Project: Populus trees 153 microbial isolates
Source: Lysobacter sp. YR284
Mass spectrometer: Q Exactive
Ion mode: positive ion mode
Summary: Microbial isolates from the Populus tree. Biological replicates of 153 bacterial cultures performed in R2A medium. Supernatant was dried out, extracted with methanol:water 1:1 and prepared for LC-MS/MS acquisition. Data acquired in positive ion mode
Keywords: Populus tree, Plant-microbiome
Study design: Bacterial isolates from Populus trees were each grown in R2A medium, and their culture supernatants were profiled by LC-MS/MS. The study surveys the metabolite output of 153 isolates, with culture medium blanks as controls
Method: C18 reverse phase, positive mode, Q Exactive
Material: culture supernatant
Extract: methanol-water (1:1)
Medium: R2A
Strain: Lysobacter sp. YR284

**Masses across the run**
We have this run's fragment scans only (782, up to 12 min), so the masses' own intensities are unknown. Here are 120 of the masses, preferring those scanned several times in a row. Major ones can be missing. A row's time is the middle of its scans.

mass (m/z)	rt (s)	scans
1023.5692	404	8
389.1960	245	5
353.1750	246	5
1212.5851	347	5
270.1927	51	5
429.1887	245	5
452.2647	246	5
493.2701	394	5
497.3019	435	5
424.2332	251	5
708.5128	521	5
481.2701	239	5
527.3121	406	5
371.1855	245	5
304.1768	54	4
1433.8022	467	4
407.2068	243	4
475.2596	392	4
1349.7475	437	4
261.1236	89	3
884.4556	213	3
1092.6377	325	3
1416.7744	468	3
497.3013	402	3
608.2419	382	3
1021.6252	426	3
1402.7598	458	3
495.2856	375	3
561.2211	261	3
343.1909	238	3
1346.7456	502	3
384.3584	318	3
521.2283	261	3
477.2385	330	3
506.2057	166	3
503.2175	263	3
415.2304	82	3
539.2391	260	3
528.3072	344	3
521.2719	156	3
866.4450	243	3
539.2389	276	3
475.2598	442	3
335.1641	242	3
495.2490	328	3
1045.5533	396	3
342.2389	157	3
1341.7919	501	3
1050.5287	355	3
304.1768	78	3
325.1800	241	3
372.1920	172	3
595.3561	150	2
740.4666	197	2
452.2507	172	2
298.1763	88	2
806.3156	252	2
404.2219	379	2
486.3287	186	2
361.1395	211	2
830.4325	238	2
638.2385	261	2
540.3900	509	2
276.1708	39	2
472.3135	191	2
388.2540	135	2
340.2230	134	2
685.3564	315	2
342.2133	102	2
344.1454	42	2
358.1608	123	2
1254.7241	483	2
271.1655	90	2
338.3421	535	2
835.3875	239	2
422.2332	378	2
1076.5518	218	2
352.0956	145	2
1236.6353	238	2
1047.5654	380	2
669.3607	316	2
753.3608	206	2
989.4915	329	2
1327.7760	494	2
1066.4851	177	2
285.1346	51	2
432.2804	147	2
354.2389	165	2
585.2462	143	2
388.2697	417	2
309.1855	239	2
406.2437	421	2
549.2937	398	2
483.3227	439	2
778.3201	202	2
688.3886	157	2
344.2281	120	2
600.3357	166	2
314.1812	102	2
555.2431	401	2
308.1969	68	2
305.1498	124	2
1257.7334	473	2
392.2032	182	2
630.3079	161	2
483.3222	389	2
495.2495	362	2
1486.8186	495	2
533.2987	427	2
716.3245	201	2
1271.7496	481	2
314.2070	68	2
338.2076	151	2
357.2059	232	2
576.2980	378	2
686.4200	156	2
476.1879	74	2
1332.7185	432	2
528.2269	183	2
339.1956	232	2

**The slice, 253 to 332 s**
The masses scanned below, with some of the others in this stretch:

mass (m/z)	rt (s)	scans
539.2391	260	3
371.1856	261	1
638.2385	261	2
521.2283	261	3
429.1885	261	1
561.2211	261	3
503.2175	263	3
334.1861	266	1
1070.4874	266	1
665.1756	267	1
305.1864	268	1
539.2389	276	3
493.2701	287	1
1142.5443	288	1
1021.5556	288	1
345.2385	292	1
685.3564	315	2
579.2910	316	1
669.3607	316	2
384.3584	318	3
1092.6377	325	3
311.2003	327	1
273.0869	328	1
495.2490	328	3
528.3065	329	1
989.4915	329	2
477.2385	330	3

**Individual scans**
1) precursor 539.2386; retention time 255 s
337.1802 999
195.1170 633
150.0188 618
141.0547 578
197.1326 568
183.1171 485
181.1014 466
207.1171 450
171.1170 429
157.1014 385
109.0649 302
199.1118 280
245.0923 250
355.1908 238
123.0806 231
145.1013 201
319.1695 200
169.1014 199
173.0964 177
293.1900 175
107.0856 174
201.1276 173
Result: Ion formula probably C29H35N2O8+. This ion alone may not settle the call. Estimated probability 0.69.
Peak formulas, by exact mass: 355.1908: C22H27O4+; 337.1802: C22H25O3+; 319.1695: C22H23O2+; 293.1900: C21H25O+; 245.0923: C13H13N2O3+; 207.1171: C16H15+; 201.1276: C14H17O+; 199.1118: C14H15O+; 197.1326: C15H17+; 195.1170: C15H15+; 183.1171: C14H15+; 181.1014: C14H13+; 173.0964: C12H13O+; 171.1170: C13H15+; 169.1014: C13H13+; 157.1014: C12H13+; 150.0188: C7H4NO3+; 145.1013: C11H13+; 141.0547: C7H9O3+; 123.0806: C8H11O+; 109.0649: C7H9O+; 107.0856: C8H11+

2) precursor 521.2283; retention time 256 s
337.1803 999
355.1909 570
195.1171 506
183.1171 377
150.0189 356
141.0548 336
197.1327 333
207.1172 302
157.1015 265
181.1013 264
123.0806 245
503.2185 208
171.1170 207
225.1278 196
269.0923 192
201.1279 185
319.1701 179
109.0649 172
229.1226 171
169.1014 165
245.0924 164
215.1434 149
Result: Ion formula probably C29H33N2O7+. Estimated probability 0.72.
Peak formulas, by exact mass: 503.2185: C29H31N2O6+ (H2O lost); 355.1909: C22H27O4+; 337.1803: C22H25O3+; 319.1701: C22H23O2+; 269.0923: C15H13N2O3+; 245.0924: C13H13N2O3+; 229.1226: C15H17O2+; 225.1278: C16H17O+; 215.1434: C15H19O+; 207.1172: C16H15+; 201.1279: C14H17O+; 197.1327: C15H17+; 195.1171: C15H15+; 183.1171: C14H15+; 181.1013: C14H13+; 171.1170: C13H15+; 169.1014: C13H13+; 157.1015: C12H13+; 150.0189: C7H4NO3+; 141.0548: C7H9O3+; 123.0806: C8H11O+; 109.0649: C7H9O+

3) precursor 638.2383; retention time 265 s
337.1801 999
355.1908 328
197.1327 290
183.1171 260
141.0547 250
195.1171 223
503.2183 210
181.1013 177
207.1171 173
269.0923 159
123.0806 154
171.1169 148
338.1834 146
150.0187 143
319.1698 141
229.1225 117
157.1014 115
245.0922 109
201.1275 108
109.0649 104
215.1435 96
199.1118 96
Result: Low-mass fragments fit 171.1169 C13H15+, 157.1014 C12H13+, 141.0547 C7H9O3+, 123.0806 C8H11O+, 109.0649 C7H9O+. Formula candidates: C29H40N3O11S+ 0.13. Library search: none.

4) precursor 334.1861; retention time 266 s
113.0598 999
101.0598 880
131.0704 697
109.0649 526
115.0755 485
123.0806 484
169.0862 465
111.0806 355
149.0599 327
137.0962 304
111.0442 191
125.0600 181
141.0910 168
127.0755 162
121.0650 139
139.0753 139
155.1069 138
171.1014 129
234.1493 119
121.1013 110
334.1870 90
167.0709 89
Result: C15H28NO7+; most likely C15H24O7 as [M+NH4]+. No structure assigned. Estimated probability 0.87.
Peak formulas, by exact mass: 334.1870: C15H28NO7+ precursor; 234.1493: C14H20NO2+; 171.1014: C9H15O3+; 169.0862: C9H13O3+; 167.0709: C9H11O3+; 155.1069: C9H15O2+; 149.0599: C9H9O2+; 141.0910: C8H13O2+; 139.0753: C8H11O2+; 137.0962: C9H13O+; 131.0704: C6H11O3+; 127.0755: C7H11O2+; 125.0600: C7H9O2+; 123.0806: C8H11O+; 121.1013: C9H13+; 121.0650: C8H9O+; 115.0755: C6H11O2+; 113.0598: C6H9O2+; 111.0806: C7H11O+; 111.0442: C6H7O2+; 109.0649: C7H9O+; 101.0598: C5H9O2+

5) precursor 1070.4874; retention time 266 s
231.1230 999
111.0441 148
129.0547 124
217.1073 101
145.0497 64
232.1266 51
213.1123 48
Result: Low-mass fragments fit 145.0497 C6H9O4+, 129.0547 C6H9O3+, 111.0441 C6H7O2+. No formula scored well. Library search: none.

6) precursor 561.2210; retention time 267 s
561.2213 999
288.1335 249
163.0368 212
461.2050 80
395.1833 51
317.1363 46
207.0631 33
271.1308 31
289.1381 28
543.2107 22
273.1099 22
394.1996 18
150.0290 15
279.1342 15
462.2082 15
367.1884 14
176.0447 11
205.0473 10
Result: Formula candidates: C29H34N2NaO8+ 0.47. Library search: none.

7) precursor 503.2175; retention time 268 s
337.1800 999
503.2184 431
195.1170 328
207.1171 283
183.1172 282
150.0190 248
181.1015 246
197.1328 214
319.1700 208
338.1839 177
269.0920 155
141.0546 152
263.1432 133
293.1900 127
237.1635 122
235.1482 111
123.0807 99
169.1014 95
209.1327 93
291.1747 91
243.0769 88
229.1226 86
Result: Ion formula probably C29H31N2O6+. Estimated probability 0.53.
Peak formulas, by exact mass: 503.2184: C29H31N2O6+ precursor; 337.1800: C22H25O3+; 319.1700: C22H23O2+; 293.1900: C21H25O+; 291.1747: C21H23O+; 269.0920: C15H13N2O3+; 263.1432: C19H19O+; 243.0769: C13H11N2O3+; 237.1635: C18H21+; 235.1482: C18H19+; 229.1226: C15H17O2+; 209.1327: C16H17+; 207.1171: C16H15+; 197.1328: C15H17+; 195.1170: C15H15+; 183.1172: C14H15+; 181.1015: C14H13+; 169.1014: C13H13+; 150.0190: C7H4NO3+; 141.0546: C7H9O3+; 123.0807: C8H11O+

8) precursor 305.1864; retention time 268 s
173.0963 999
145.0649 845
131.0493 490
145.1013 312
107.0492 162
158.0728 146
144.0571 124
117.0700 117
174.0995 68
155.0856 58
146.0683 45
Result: C17H25N2O3+; most likely C17H24N2O3 as [M+H]+. No structure assigned. Estimated probability 0.84.
Peak formulas, by exact mass: 173.0963: C12H13O+; 158.0728: C11H10O+•; 155.0856: C12H11+; 145.1013: C11H13+; 145.0649: C10H9O+; 144.0571: C10H8O+•; 131.0493: C9H7O+; 117.0700: C9H9+; 107.0492: C7H7O+

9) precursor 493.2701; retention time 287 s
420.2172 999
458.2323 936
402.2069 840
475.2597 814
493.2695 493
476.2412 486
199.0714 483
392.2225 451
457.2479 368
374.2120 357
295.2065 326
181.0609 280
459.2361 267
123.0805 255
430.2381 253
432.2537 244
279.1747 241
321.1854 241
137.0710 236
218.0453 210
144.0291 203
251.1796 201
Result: The ion is C29H37N2O5+. Estimated probability 1.00.
Peak formulas, by exact mass: 493.2695: C29H37N2O5+ precursor; 475.2597: C29H35N2O4+ (H2O lost); 458.2323: C29H32NO4+ (H2O + NH3 lost); 457.2479: C29H33N2O3+ (2 H2O lost); 432.2537: C28H34NO3+ (CH3NO2 lost); 430.2381: C28H32NO3+ (CH5NO2 lost); 420.2172: C26H30NO4+ (C3H7NO lost); 402.2069: C26H28NO3+ (C3H9NO2 lost); 392.2225: C25H30NO3+; 374.2120: C25H28NO2+; 321.1854: C22H25O2+; 295.2065: C21H27O+; 279.1747: C20H23O+; 251.1796: C19H23+; 218.0453: C11H8NO4+; 199.0714: C8H11N2O4+; 181.0609: C8H9N2O3+; 144.0291: C5H6NO4+; 137.0710: C7H9N2O+; 123.0805: C8H11O+

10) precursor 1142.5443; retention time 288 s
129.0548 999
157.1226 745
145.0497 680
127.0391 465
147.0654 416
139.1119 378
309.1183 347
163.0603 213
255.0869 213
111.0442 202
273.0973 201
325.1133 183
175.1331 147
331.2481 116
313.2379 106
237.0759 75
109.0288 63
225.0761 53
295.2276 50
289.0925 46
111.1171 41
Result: Low-mass fragments fit 163.0603 C6H11O5+, 157.1226 C9H17O2+, 147.0654 C6H11O4+, 145.0497 C6H9O4+, 139.1119 C9H15O+, 129.0548 C6H9O3+, 127.0391 C6H7O3+, 111.0442 C6H7O2+, 109.0288 C6H5O2+. No formula scored well. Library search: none.

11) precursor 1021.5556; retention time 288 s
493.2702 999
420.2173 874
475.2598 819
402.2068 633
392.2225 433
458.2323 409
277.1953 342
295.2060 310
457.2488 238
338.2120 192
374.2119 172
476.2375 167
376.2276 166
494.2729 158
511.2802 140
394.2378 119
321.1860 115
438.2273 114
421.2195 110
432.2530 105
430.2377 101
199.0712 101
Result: Ion formula probably C58H77N4O12+. Estimated probability 0.53.
Peak formulas, by exact mass: 511.2802: C29H39N2O6+; 476.2375: C36H30N+; 458.2323: C29H32NO4+; 457.2488: C29H33N2O3+; 438.2273: C26H32NO5+; 432.2530: C28H34NO3+; 430.2377: C28H32NO3+; 420.2173: C26H30NO4+; 402.2068: C26H28NO3+; 394.2378: C25H32NO3+; 392.2225: C25H30NO3+; 376.2276: C25H30NO2+; 374.2119: C25H28NO2+; 338.2120: C22H28NO2+; 321.1860: C22H25O2+; 295.2060: C21H27O+; 277.1953: C21H25+; 199.0712: C8H11N2O4+

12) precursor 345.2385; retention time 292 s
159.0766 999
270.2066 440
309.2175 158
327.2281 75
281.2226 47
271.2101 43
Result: C17H33N2O5+; most likely C17H32N2O5 as [M+H]+. No structure assigned. Estimated probability 1.00. Class: Carboxylic acids and derivatives.
Peak formulas, by exact mass: 327.2281: C17H31N2O4+ (H2O lost); 309.2175: C17H29N2O3+ (2 H2O lost); 281.2226: C16H29N2O2+ (CH2O2 + H2O lost); 270.2066: C15H28NO3+ (C2H5NO2 lost); 159.0766: C6H11N2O3+

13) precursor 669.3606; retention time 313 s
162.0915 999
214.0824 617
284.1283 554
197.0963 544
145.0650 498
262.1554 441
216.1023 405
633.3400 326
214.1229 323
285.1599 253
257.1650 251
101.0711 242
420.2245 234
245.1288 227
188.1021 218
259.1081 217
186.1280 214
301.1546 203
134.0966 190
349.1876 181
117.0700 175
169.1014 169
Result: Mass differences fit 2 H2O to 633.3400. Low-mass fragments fit 169.1014 C13H13+, 134.0966 C9H12N+, 117.0700 C9H9+, 101.0711 C4H9N2O+. No formula scored well. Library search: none.

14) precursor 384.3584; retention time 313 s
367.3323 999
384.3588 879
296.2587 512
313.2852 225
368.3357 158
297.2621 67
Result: C22H46N3O2+; most likely C22H45N3O2 as [M+H]+. No structure assigned. Estimated probability 0.96.
Peak formulas, by exact mass: 384.3588: C22H46N3O2+ precursor; 367.3323: C22H43N2O2+ (NH3 lost); 313.2852: C18H37N2O2+ (C4H9N lost); 296.2587: C18H34NO2+ (C4H12N2 lost)

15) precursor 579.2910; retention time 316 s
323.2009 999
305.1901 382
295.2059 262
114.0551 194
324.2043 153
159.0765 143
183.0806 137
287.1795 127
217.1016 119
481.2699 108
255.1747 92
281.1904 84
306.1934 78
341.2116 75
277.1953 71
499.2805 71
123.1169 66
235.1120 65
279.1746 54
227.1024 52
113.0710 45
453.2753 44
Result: Low-mass fragments fit 159.0765 C6H11N2O3+, 123.1169 C9H15+, 114.0551 C5H8NO2+. Formula candidates: C29H43N2O10+ 0.36. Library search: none.

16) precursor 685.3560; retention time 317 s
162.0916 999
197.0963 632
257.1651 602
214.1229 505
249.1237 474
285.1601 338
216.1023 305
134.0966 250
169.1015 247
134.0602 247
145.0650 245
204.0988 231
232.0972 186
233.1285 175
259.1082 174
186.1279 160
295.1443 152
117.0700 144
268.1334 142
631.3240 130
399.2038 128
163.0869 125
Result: Mass differences fit 3 H2O to 631.3240. Low-mass fragments fit 169.1015 C13H13+, 134.0966 C9H12N+, 117.0700 C9H9+. No formula scored well. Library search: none.

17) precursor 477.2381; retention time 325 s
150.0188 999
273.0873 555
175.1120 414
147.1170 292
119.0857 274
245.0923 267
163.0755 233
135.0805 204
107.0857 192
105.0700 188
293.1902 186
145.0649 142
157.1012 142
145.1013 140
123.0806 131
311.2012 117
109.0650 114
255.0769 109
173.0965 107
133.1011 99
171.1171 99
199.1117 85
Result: Ion formula probably C28H33N2O5+. This ion alone may not settle the call. Estimated probability 0.85.
Peak formulas, by exact mass: 311.2012: C21H27O2+; 293.1902: C21H25O+; 273.0873: C14H13N2O4+; 255.0769: C14H11N2O3+; 245.0923: C13H13N2O3+; 199.1117: C14H15O+; 175.1120: C12H15O+; 173.0965: C12H13O+; 171.1171: C13H15+; 163.0755: C10H11O2+; 157.1012: C12H13+; 150.0188: C7H4NO3+; 147.1170: C11H15+; 145.1013: C11H13+; 145.0649: C10H9O+; 135.0805: C9H11O+; 133.1011: C10H13+; 123.0806: C8H11O+; 119.0857: C9H11+; 109.0650: C7H9O+; 107.0857: C8H11+; 105.0700: C8H9+

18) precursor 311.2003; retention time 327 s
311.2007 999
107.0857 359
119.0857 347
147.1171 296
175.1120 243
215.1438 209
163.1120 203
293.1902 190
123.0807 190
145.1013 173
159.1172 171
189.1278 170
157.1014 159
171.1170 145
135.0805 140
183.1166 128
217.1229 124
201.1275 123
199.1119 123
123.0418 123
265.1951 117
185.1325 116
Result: The ion is C21H27O2+. Estimated probability 1.00.
Peak formulas, by exact mass: 311.2007: C21H27O2+ precursor; 293.1902: C21H25O+ (H2O lost); 265.1951: C20H25+ (CH2O2 lost); 217.1229: C14H17O2+ (C7H10 lost); 215.1438: C15H19O+ (C6H8O lost); 201.1275: C14H17O+; 199.1119: C14H15O+; 189.1278: C13H17O+; 185.1325: C14H17+; 183.1166: C14H15+; 175.1120: C12H15O+; 171.1170: C13H15+; 163.1120: C11H15O+; 159.1172: C12H15+; 157.1014: C12H13+; 147.1171: C11H15+; 145.1013: C11H13+; 135.0805: C9H11O+; 123.0807: C8H11O+; 119.0857: C9H11+; 107.0857: C8H11+

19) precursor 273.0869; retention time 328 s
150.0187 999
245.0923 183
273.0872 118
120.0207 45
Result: The ion is C14H13N2O4+. Estimated probability 0.93.
Peak formulas, by exact mass: 273.0872: C14H13N2O4+ precursor; 245.0923: C13H13N2O3+ (CO lost); 150.0187: C7H4NO3+

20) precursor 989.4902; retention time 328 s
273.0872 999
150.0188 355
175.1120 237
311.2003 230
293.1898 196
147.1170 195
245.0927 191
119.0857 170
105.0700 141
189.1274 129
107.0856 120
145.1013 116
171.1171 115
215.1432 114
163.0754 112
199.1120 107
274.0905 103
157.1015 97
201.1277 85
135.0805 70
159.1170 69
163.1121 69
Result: Low-mass fragments fit 171.1171 C13H15+, 163.1121 C11H15O+, 159.1170 C12H15+, 157.1015 C12H13+, 147.1170 C11H15+, 145.1013 C11H13+, 135.0805 C9H11O+, 119.0857 C9H11+, 107.0856 C8H11+, 105.0700 C8H9+. No formula scored well. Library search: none.

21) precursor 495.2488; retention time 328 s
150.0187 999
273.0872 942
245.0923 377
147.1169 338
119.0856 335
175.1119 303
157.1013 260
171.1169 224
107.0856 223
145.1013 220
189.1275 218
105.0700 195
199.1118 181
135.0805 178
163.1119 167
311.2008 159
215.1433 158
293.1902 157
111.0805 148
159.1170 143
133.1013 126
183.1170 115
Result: C28H35N2O6+; most likely C28H34N2O6 as [M+H]+. No structure assigned. Estimated probability 0.78.
Peak formulas, by exact mass: 311.2008: C21H27O2+; 293.1902: C21H25O+; 273.0872: C14H13N2O4+; 245.0923: C13H13N2O3+; 215.1433: C15H19O+; 199.1118: C14H15O+; 189.1275: C13H17O+; 183.1170: C14H15+; 175.1119: C12H15O+; 171.1169: C13H15+; 163.1119: C11H15O+; 159.1170: C12H15+; 157.1013: C12H13+; 150.0187: C7H4NO3+; 147.1169: C11H15+; 145.1013: C11H13+; 135.0805: C9H11O+; 133.1013: C10H13+; 119.0856: C9H11+; 111.0805: C7H11O+; 107.0856: C8H11+; 105.0700: C8H9+

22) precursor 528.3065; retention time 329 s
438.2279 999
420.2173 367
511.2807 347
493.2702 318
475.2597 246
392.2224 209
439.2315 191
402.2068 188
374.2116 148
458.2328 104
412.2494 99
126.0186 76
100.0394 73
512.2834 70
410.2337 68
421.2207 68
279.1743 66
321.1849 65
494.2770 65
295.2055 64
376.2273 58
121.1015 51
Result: [M+NH4]+ of C29H38N2O6; a weak lead is Maltophilin, CCC1CC2CC3C4CC=CC(=O)NCCC(O)C5NC(=O)C(=C(O)C=CC4CC(=O)C3C2C1C)C5=O or something close to it. Estimated probability 0.51.
Possible structures for C29H38N2O6 [M+NH4]+ (probability): 0.10 Maltophilin, CCC1CC2CC3C4CC=CC(=O)NCCC(O)C5NC(=O)C(=C(O)C=CC4CC(=O)C3C2C1C)C5=O; 0.90 something else
Peak formulas, by exact mass: 511.2807: C29H39N2O6+ (NH3 lost); 493.2702: C29H37N2O5+ (H2O + NH3 lost); 475.2597: C29H35N2O4+ (2 H2O + NH3 lost); 438.2279: C26H32NO5+ (C3H10N2O lost); 420.2173: C26H30NO4+; 412.2494: C25H34NO4+; 410.2337: C25H32NO4+; 402.2068: C26H28NO3+; 392.2224: C25H30NO3+; 376.2273: C25H30NO2+; 321.1849: C22H25O2+; 295.2055: C21H27O+; 279.1743: C20H23O+; 126.0186: C5H4NO3+; 121.1015: C9H13+; 100.0394: C4H6NO2+

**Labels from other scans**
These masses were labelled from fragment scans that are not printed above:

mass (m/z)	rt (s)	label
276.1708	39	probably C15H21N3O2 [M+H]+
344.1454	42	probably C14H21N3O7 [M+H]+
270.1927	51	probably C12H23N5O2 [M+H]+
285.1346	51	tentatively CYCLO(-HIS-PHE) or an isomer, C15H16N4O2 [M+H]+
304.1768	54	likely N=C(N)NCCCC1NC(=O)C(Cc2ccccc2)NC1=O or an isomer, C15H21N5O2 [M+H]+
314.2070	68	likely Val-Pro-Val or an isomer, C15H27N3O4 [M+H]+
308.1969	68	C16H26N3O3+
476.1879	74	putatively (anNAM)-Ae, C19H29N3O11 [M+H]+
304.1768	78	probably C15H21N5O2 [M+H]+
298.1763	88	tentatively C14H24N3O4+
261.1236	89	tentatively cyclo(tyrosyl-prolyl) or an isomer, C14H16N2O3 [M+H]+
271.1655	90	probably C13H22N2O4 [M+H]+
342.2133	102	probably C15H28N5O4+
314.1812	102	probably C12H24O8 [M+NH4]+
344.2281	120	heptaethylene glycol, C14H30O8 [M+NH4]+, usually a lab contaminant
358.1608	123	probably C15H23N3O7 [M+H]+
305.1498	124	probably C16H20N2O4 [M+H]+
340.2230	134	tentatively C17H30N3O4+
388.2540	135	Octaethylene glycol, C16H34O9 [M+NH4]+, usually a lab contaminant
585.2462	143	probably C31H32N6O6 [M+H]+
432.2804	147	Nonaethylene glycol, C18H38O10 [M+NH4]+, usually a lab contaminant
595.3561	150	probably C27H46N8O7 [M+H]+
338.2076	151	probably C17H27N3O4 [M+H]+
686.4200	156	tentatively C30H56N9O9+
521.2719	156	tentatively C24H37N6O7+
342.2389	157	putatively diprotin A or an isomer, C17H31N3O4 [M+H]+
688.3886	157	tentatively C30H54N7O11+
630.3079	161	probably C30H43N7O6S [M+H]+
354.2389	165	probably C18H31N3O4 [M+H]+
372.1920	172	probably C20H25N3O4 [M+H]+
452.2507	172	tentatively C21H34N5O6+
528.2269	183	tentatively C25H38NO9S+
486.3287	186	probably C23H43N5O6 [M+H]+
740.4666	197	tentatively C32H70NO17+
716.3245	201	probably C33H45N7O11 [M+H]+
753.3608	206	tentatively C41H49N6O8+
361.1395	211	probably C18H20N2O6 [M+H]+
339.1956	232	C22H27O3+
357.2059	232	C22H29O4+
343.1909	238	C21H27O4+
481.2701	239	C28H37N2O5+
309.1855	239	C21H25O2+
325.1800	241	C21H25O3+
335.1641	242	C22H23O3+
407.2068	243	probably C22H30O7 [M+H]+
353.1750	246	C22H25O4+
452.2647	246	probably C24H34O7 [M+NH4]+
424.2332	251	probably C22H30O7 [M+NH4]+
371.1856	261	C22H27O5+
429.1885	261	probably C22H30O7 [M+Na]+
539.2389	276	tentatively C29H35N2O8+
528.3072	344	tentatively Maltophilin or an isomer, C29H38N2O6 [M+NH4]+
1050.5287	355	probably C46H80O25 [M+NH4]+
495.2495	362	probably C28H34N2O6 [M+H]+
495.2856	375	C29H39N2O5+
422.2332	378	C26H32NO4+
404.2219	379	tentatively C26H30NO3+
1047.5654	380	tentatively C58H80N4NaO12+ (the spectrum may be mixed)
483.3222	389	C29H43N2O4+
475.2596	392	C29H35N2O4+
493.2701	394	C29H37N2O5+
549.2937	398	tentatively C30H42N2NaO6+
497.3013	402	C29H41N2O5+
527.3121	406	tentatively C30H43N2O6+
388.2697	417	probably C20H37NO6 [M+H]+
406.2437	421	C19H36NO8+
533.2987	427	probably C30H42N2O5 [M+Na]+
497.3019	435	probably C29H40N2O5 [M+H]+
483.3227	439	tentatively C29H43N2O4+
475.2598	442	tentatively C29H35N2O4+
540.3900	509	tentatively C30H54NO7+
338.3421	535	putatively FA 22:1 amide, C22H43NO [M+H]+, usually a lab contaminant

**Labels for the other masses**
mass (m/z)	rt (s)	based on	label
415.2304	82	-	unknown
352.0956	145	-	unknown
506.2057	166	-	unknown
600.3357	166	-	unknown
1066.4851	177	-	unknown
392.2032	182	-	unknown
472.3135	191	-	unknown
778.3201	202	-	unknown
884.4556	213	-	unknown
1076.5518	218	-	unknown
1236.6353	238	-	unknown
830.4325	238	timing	probably [2M+NH4]+ of the molecule that gives 407.2068 (C22H30O7)
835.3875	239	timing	probably [2M+Na]+ of the molecule that gives 407.2068 (C22H30O7)
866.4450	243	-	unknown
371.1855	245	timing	probably [M+H-2H2O]+ of the molecule that gives 407.2068 (C22H30O7)
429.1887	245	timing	probably [M+Na]+ of the molecule that gives 407.2068 (C22H30O7)
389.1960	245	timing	probably [M+H-H2O]+ of the molecule that gives 407.2068 (C22H30O7)
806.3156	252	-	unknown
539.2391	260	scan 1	tentatively C29H35N2O8+
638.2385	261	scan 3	unknown
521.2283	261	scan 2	tentatively C29H33N2O7+
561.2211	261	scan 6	unknown
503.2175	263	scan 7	tentatively C29H31N2O6+
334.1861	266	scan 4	probably C15H24O7 [M+NH4]+
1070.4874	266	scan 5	unknown
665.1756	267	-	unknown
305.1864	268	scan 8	probably C17H24N2O3 [M+H]+
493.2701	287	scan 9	C29H37N2O5+
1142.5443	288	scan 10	unknown
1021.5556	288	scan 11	tentatively C58H77N4O12+
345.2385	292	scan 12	probably C17H32N2O5 [M+H]+
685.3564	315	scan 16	unknown
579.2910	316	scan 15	unknown
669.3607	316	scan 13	unknown
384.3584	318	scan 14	probably C22H45N3O2 [M+H]+
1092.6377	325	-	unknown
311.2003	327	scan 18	C21H27O2+
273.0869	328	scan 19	C14H13N2O4+
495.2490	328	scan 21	probably C28H34N2O6 [M+H]+
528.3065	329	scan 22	tentatively Maltophilin or an isomer, C29H38N2O6 [M+NH4]+
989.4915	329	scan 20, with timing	probably [2M+H]+ of the molecule that gives 495.2490 (C28H34N2O6)
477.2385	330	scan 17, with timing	probably [M+H-H2O]+ of the molecule that gives 495.2490 (C28H34N2O6)
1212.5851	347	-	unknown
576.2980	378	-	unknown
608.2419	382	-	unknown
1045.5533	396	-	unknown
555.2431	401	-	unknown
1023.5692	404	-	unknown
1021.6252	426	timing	probably [2M+H]+ of the molecule that gives 533.2987 (C30H42N2O5)
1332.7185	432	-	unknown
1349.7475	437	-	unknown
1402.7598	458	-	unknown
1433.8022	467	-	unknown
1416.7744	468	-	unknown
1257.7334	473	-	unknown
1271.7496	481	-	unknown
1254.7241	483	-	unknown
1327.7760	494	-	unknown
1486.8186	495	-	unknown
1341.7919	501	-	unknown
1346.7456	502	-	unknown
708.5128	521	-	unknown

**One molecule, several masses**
- At 243 s, 6 masses probably come from one molecule, C22H30O7: 407.2068 [M+H]+, 429.1887 [M+Na]+, 389.1960 [M+H-H2O]+, 371.1855 [M+H-2H2O]+, 835.3875 [2M+Na]+ and 830.4325 [2M+NH4]+.
- At 328 s, 3 masses probably come from one molecule, C28H34N2O6: 495.2490 [M+H]+, 477.2385 [M+H-H2O]+ and 989.4915 [2M+H]+.
- At 427 s, 2 masses probably come from one molecule, C30H42N2O5: 533.2987 [M+Na]+ and 1021.6252 [2M+H]+.